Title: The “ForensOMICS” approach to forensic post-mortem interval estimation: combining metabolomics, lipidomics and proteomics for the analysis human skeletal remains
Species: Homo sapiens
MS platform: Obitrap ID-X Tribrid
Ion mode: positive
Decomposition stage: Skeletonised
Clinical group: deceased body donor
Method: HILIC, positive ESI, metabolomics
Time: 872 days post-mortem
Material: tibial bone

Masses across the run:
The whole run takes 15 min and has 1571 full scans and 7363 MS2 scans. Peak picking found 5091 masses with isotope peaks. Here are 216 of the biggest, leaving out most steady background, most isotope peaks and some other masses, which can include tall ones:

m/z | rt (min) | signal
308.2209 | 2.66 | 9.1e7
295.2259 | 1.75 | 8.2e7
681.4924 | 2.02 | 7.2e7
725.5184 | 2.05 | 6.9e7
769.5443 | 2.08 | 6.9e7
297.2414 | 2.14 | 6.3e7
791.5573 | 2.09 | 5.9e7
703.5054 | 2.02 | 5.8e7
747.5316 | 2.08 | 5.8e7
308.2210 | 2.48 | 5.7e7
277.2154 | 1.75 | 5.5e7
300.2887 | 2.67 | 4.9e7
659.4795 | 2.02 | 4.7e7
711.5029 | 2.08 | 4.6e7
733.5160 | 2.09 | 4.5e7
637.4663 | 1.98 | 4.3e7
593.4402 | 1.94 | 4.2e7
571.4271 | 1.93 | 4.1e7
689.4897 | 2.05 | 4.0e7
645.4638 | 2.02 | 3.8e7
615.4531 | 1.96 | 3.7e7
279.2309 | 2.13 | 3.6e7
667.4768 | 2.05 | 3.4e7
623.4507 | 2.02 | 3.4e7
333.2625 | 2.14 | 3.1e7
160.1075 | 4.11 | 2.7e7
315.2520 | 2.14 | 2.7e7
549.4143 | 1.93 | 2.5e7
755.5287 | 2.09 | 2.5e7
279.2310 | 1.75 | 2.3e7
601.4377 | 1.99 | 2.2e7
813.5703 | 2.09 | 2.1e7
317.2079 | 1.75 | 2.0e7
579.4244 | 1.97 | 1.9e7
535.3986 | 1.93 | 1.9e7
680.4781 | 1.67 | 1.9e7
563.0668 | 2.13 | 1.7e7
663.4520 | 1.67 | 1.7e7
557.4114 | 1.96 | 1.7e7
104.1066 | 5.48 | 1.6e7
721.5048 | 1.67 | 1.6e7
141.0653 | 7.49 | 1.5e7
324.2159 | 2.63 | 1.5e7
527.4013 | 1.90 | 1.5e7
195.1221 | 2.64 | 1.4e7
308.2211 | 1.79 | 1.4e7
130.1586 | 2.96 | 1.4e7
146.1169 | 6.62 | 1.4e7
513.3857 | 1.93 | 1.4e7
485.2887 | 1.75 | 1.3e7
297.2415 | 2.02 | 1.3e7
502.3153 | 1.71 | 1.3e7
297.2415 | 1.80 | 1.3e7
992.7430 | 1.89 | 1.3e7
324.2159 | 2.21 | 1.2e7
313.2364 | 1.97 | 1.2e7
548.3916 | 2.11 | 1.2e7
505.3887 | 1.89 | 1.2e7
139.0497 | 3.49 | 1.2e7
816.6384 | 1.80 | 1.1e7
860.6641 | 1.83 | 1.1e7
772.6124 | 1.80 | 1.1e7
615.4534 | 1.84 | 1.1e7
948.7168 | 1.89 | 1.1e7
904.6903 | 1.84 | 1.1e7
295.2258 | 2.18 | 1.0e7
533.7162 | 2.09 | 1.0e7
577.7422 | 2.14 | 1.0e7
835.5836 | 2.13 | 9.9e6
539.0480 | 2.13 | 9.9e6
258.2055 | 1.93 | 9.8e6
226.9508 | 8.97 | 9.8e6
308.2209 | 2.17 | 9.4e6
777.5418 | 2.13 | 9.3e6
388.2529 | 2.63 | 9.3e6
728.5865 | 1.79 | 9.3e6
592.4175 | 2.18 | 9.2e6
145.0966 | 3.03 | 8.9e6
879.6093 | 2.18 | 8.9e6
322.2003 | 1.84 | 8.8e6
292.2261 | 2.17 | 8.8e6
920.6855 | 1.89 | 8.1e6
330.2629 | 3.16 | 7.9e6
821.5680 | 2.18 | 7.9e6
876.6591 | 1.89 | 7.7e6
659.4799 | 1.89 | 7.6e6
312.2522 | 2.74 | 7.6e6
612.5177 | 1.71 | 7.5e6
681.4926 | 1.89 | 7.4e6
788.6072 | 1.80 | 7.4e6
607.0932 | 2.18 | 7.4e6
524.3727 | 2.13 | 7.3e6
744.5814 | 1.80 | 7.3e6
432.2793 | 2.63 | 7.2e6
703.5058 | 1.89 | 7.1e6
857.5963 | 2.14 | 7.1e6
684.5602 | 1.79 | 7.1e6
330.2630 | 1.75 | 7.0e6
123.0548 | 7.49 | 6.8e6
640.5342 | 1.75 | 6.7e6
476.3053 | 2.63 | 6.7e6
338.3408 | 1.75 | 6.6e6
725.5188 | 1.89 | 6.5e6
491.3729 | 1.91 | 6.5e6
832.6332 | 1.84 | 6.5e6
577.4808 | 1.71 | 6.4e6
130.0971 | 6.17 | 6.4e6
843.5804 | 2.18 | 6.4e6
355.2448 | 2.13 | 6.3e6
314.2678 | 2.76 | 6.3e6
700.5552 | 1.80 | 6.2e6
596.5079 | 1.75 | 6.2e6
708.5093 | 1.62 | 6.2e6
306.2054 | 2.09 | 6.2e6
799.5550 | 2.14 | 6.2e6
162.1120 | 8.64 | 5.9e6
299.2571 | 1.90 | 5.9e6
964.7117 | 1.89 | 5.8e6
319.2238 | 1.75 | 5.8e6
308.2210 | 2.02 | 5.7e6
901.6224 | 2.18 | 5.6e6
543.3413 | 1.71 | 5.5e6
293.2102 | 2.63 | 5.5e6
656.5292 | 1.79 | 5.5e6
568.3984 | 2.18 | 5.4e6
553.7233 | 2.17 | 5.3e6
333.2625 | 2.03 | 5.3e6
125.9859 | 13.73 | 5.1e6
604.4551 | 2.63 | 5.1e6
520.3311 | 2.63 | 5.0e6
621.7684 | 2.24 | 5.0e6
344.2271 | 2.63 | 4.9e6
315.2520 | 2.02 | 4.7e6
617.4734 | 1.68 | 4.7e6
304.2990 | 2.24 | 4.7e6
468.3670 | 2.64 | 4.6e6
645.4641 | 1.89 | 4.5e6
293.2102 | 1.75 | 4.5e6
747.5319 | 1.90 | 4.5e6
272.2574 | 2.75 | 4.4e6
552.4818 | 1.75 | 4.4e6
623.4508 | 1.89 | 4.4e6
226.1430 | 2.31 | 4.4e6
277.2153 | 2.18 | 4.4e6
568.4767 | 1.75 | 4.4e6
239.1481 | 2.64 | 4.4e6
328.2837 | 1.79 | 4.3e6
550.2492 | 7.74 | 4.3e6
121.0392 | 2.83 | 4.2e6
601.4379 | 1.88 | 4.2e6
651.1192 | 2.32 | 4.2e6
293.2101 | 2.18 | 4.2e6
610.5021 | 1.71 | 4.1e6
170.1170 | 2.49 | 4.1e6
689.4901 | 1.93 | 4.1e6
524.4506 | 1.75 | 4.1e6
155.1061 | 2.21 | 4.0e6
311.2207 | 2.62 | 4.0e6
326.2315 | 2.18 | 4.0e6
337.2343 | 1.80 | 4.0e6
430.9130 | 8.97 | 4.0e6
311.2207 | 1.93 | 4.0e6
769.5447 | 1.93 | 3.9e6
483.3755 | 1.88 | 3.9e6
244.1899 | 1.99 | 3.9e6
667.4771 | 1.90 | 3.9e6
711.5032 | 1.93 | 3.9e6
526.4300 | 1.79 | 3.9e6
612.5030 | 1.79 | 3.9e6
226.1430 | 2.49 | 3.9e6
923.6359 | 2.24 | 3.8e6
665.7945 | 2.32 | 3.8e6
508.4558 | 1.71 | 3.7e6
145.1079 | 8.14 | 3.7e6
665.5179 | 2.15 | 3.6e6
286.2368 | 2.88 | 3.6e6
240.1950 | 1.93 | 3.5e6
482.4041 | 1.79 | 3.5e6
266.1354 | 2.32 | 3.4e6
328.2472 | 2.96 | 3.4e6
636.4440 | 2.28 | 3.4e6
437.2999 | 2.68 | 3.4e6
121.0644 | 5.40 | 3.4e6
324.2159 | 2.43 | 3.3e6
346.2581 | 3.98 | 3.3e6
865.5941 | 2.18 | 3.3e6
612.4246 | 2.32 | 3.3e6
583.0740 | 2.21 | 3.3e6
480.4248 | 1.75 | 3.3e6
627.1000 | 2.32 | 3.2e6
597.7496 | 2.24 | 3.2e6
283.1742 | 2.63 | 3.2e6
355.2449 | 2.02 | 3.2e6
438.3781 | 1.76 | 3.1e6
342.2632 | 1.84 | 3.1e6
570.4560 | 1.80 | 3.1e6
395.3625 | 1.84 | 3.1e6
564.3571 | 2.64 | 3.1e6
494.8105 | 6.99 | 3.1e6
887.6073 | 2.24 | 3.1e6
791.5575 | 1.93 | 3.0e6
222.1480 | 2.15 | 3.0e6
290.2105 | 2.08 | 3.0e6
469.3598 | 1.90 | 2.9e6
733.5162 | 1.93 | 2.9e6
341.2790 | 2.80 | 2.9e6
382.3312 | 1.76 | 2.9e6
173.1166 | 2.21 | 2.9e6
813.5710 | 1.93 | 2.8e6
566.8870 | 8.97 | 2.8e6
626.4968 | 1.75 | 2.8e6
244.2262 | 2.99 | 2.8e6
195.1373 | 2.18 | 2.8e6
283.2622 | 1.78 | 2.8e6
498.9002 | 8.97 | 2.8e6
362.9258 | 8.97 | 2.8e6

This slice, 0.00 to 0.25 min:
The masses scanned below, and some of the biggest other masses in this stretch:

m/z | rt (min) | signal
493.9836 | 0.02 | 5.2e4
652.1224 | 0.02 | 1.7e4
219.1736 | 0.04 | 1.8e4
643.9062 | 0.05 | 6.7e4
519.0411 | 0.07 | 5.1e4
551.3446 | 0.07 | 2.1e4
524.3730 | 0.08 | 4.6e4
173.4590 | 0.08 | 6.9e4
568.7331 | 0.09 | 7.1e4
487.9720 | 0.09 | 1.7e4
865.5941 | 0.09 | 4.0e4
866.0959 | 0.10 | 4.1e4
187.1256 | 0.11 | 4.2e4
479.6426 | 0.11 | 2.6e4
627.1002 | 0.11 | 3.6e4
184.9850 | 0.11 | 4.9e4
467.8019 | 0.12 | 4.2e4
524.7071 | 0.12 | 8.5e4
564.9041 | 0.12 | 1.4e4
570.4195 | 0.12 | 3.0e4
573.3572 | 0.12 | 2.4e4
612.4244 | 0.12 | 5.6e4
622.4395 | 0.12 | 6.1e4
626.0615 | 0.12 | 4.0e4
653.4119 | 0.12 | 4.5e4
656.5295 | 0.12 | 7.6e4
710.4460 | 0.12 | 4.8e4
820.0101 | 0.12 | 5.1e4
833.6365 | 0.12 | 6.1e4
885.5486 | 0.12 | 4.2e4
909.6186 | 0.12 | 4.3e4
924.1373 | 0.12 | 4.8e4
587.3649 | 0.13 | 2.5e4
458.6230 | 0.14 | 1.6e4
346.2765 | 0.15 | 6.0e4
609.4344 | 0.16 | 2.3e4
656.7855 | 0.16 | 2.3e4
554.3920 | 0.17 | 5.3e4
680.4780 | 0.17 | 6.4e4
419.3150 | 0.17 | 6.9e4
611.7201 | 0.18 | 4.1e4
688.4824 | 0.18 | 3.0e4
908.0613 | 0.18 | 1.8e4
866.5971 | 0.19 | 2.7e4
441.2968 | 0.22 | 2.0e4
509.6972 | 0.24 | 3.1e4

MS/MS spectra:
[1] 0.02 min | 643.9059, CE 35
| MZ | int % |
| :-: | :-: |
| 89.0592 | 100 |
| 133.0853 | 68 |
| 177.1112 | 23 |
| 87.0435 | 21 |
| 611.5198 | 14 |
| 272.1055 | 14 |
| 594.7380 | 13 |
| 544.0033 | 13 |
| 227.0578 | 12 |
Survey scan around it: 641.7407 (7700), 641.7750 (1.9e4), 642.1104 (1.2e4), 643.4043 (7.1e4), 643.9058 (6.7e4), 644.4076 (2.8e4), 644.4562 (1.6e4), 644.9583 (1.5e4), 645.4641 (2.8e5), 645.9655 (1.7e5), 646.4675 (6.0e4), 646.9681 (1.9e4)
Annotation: No annotation. The spectrum may be mixed.

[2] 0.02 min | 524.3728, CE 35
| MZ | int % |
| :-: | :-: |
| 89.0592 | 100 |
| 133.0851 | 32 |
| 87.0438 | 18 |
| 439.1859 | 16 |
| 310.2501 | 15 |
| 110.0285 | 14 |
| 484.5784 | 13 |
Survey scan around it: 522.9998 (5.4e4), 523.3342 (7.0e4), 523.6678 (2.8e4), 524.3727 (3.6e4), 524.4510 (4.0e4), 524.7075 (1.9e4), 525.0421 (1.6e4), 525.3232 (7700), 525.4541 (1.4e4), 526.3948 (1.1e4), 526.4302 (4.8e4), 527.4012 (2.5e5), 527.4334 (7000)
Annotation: Unknown. The spectrum may be mixed.

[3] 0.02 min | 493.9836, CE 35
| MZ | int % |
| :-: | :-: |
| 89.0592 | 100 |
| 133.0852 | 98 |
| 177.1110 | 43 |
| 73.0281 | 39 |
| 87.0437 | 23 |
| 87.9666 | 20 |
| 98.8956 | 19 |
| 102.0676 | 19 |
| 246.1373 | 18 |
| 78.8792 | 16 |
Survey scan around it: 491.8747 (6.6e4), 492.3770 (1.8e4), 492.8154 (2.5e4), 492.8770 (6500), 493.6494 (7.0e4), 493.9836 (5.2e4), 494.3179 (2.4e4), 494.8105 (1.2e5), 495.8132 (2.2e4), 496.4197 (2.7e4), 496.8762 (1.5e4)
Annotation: Unknown. The spectrum may be mixed.

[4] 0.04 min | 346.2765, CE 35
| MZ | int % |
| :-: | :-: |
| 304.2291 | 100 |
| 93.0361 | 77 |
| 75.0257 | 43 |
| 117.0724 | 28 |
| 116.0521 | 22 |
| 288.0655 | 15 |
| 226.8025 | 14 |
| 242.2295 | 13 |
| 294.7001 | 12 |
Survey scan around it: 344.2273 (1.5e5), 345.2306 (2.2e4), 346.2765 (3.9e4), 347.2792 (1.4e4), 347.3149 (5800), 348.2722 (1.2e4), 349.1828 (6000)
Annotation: Precursor loses C3H6 to 304.2291. Ranked ion formulas (unconfirmed): C19H40NO2S+ 0.19.

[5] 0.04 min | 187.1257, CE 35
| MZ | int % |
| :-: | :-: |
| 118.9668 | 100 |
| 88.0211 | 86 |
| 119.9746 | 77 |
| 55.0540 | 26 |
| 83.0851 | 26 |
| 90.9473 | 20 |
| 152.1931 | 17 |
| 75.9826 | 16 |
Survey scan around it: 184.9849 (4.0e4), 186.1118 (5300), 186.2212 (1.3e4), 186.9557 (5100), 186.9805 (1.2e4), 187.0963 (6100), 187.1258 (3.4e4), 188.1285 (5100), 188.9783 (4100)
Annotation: Ion formula C9H19N2S+; adduct and structure open. A better scan would help confirm this. Some main peaks are unassigned, so the spectrum may be mixed.

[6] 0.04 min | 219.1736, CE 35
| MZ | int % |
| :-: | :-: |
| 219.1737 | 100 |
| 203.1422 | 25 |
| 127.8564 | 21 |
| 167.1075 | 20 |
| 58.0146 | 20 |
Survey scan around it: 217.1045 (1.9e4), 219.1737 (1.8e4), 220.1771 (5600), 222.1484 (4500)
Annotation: Ion formula probably C15H23O+.

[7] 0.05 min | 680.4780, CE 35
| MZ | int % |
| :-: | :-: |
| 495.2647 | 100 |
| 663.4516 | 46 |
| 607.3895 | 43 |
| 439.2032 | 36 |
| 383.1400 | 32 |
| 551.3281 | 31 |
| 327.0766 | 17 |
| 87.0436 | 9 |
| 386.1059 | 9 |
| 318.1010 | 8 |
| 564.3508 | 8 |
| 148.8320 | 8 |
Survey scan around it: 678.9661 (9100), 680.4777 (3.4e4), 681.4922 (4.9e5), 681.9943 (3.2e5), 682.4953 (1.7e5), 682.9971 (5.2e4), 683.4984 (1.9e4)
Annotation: [M+NH4]+ of C42H63O4P; best candidate, uncertain: Tris(2,4-di-tert-butylphenyl)phosphate, CC(C)(C)c1ccc(OP(=O)(Oc2ccc(C(C)(C)C)cc2C(C)(C)C)Oc2ccc(C(C)(C)C)cc2C(C)(C)C)c(C(C)(C)C)c1. Class: Organic phosphoric acids and derivatives.
Peak assignments: 327.0766 = C18H16O4P+ | 383.1400 = C22H24O4P+ | 495.2647 = C30H40O4P+ | 607.3895 = C38H56O4P+ (C4H11N lost) | 663.4516 = C42H64O4P+ (NH3 lost)
Possible structures for C42H63O4P [M+NH4]+ (probability): 60% Tris(2,4-di-tert-butylphenyl)phosphate, CC(C)(C)c1ccc(OP(=O)(Oc2ccc(C(C)(C)C)cc2C(C)(C)C)Oc2ccc(C(C)(C)C)cc2C(C)(C)C)c(C(C)(C)C)c1 | 40% other

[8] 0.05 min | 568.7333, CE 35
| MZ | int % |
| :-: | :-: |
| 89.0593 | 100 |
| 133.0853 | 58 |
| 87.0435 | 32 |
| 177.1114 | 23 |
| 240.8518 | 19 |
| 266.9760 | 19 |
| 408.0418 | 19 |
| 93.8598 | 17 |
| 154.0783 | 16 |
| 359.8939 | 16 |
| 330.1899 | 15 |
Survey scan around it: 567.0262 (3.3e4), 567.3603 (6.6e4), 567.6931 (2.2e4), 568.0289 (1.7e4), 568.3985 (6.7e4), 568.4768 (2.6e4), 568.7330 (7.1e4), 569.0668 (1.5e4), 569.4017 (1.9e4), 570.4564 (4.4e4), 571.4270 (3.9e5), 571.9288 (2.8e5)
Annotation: Unknown. The spectrum may be mixed.

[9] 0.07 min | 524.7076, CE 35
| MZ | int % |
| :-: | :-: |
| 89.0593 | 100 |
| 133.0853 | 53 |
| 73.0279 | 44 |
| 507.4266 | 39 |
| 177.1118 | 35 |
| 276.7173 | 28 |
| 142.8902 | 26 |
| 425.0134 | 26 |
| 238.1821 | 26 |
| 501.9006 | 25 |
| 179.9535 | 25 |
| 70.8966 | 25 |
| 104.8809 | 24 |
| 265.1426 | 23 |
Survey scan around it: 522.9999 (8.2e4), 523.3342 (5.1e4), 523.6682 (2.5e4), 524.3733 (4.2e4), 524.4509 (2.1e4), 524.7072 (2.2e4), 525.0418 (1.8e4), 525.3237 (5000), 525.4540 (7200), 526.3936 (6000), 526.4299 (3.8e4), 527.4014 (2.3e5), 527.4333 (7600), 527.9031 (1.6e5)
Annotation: Not annotated. The spectrum may be mixed.

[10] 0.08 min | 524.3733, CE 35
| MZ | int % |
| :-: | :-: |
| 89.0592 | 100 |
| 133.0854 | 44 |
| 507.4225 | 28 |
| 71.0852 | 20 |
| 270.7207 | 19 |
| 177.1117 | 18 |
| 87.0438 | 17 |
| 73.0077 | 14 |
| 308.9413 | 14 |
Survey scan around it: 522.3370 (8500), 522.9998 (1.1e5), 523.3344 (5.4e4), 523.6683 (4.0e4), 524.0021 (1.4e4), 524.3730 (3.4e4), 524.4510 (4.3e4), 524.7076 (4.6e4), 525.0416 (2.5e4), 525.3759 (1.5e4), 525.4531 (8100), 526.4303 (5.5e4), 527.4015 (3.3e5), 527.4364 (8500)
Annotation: Unknown. The spectrum may be mixed.

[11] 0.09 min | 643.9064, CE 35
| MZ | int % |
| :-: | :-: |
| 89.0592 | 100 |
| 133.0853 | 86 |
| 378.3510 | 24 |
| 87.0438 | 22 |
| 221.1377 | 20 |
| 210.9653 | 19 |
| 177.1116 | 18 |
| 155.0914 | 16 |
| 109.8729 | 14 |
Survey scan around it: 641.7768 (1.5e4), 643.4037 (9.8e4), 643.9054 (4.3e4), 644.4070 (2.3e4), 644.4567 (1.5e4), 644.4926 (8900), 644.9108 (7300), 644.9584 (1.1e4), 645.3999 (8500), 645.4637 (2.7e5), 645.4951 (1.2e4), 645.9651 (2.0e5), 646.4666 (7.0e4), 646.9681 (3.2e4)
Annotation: Not annotated. The spectrum may be mixed.

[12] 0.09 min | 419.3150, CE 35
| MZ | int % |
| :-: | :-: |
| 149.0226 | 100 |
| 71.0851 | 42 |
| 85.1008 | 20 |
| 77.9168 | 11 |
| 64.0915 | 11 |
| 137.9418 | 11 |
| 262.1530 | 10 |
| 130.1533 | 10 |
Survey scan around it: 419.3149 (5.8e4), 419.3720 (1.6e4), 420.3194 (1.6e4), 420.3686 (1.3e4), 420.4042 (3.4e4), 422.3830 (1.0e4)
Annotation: Likely Diisononyl phthalate, CC(C)CCCCCCOC(=O)c1ccccc1C(=O)OCCCCCCC(C)C or a close isomer (C26H42O4, [M+H]+). Class: Benzene and substituted derivatives.
Peak assignments: 71.0851 = C5H11+ | 85.1008 = C6H13+ | 149.0226 = C8H5O3+
Possible structures for C26H42O4 [M+H]+ (probability): 33% Diisononyl phthalate, CC(C)CCCCCCOC(=O)c1ccccc1C(=O)OCCCCCCC(C)C | 9% Bis(3,5,5-trimethylhexyl) phthalate, CC(CCOC(=O)c1ccccc1C(=O)OCCC(C)CC(C)(C)C)CC(C)(C)C | 5% bis(2,4-dimethylheptyl) benzene-1,2-dicarboxylate, CCCC(C)CC(C)COC(=O)c1ccccc1C(=O)OCC(C)CC(C)CCC | 4% Dinonyl phthalate, CCCCCCCCCOC(=O)c1ccccc1C(=O)OCCCCCCCCC | 49% other

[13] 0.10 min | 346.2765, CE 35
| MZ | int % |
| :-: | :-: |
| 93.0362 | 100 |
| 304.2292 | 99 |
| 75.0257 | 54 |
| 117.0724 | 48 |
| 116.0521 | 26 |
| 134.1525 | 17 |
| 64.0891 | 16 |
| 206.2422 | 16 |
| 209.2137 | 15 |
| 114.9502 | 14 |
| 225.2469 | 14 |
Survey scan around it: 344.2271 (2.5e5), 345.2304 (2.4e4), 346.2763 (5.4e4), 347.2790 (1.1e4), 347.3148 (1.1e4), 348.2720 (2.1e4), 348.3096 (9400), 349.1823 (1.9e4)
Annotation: Precursor loses C3H6 to 304.2292. Ranked ion formulas (unconfirmed): C19H40NO2S+ 0.20.

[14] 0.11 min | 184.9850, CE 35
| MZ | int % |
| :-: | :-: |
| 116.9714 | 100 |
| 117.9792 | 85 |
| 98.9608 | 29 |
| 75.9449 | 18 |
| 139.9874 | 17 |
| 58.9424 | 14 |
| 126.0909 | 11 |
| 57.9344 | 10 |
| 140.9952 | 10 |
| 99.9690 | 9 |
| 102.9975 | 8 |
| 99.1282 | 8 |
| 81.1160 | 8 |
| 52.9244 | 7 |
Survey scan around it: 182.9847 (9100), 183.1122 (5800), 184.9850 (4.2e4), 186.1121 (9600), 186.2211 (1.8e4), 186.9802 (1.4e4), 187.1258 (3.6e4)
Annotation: Likely inorganic or metal-containing ion.

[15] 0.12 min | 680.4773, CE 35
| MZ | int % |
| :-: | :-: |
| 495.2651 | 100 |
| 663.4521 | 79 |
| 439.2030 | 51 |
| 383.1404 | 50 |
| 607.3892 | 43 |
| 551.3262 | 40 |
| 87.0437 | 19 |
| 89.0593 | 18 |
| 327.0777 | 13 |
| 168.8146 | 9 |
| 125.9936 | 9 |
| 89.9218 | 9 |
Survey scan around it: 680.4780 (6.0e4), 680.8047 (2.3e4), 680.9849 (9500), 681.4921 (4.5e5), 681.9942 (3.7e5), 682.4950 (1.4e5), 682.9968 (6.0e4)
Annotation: Ion formula probably C42H67NO4P+.

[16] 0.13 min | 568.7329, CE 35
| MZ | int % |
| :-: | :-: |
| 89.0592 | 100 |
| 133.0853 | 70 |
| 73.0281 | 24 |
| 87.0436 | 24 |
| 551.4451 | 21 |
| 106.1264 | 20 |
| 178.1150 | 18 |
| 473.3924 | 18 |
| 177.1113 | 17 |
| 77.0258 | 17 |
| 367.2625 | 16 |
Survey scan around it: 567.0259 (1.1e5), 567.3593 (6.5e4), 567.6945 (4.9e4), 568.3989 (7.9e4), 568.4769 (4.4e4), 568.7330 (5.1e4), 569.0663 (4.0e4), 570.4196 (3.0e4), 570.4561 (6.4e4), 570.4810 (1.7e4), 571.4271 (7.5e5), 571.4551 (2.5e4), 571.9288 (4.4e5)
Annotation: Unassigned. The spectrum may be mixed.

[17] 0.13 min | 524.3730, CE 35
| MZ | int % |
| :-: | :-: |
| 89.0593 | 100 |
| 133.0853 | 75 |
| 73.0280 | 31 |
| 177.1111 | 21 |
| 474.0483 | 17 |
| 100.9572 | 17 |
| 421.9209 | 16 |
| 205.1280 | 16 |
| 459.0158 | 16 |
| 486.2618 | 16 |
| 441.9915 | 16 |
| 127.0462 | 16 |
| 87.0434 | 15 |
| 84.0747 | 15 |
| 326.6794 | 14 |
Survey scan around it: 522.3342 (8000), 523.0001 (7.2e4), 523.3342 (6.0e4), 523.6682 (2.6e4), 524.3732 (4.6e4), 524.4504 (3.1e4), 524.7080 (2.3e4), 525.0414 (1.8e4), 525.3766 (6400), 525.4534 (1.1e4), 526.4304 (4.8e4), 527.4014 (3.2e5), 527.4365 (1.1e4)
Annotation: No confident match or formula. The spectrum may be mixed.

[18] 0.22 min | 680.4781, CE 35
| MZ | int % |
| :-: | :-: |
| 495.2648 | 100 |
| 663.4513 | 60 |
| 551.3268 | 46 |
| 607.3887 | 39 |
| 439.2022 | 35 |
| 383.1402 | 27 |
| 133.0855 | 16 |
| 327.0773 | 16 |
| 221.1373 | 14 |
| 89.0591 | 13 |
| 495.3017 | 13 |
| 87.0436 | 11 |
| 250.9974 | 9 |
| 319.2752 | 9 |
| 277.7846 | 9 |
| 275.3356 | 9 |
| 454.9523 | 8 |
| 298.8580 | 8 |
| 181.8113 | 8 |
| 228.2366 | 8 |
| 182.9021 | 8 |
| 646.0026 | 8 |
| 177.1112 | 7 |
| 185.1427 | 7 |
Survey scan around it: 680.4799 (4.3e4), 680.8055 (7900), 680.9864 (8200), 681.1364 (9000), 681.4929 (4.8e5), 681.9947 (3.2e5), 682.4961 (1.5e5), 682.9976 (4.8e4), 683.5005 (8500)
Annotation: [M+NH4]+ of C42H63O4P; best candidate, uncertain: Tris(2,4-di-tert-butylphenyl)phosphate, CC(C)(C)c1ccc(OP(=O)(Oc2ccc(C(C)(C)C)cc2C(C)(C)C)Oc2ccc(C(C)(C)C)cc2C(C)(C)C)c(C(C)(C)C)c1.
Peak assignments: 327.0773 = C18H16O4P+ | 439.2022 = C26H32O4P+ | 495.2648 = C30H40O4P+ | 551.3268 = C34H48O4P+ | 607.3887 = C38H56O4P+ (C4H11N lost) | 663.4513 = C42H64O4P+ (NH3 lost)
Possible structures for C42H63O4P [M+NH4]+ (probability): 52% Tris(2,4-di-tert-butylphenyl)phosphate, CC(C)(C)c1ccc(OP(=O)(Oc2ccc(C(C)(C)C)cc2C(C)(C)C)Oc2ccc(C(C)(C)C)cc2C(C)(C)C)c(C(C)(C)C)c1 | 48% other

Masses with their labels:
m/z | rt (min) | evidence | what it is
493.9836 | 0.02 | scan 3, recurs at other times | unassigned (perhaps background, or a peak's tail)
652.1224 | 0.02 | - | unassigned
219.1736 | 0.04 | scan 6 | tentatively C15H23O+
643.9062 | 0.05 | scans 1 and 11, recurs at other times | unassigned (perhaps background, or a peak's tail)
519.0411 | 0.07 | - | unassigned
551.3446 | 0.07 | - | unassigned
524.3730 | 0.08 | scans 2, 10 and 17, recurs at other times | unassigned (perhaps background, or a peak's tail)
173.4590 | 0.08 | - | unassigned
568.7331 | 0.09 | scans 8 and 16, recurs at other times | unassigned (perhaps background, or a peak's tail)
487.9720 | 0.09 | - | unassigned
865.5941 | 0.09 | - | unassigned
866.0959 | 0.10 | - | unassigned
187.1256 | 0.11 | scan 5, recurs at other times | probably C9H19N2S+ (the spectrum may be mixed) (perhaps background, or a peak's tail)
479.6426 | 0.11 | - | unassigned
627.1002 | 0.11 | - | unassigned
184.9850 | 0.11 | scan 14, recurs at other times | probably an inorganic or metal-containing ion (perhaps background, or a peak's tail)
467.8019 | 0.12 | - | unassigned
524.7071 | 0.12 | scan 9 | unassigned
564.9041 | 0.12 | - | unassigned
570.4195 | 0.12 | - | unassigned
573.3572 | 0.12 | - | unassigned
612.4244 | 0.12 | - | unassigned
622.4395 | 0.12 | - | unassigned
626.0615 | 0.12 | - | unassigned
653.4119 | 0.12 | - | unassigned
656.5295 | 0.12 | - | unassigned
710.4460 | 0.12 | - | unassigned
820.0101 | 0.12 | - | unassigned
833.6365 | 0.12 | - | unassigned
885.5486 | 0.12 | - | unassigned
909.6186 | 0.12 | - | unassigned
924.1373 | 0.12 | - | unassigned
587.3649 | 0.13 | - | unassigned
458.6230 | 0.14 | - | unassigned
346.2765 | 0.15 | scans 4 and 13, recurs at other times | unassigned (perhaps background, or a peak's tail)
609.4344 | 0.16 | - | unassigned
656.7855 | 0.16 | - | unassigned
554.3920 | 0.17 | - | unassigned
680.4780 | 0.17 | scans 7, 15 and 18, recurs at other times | tentatively Tris(2,4-di-tert-butylphenyl)phosphate, C42H63O4P [M+NH4]+, usually a lab contaminant (perhaps background, or a peak's tail)
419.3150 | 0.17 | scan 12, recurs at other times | likely Diisononyl phthalate or an isomer, C26H42O4 [M+H]+, usually a lab contaminant (perhaps background, or a peak's tail)
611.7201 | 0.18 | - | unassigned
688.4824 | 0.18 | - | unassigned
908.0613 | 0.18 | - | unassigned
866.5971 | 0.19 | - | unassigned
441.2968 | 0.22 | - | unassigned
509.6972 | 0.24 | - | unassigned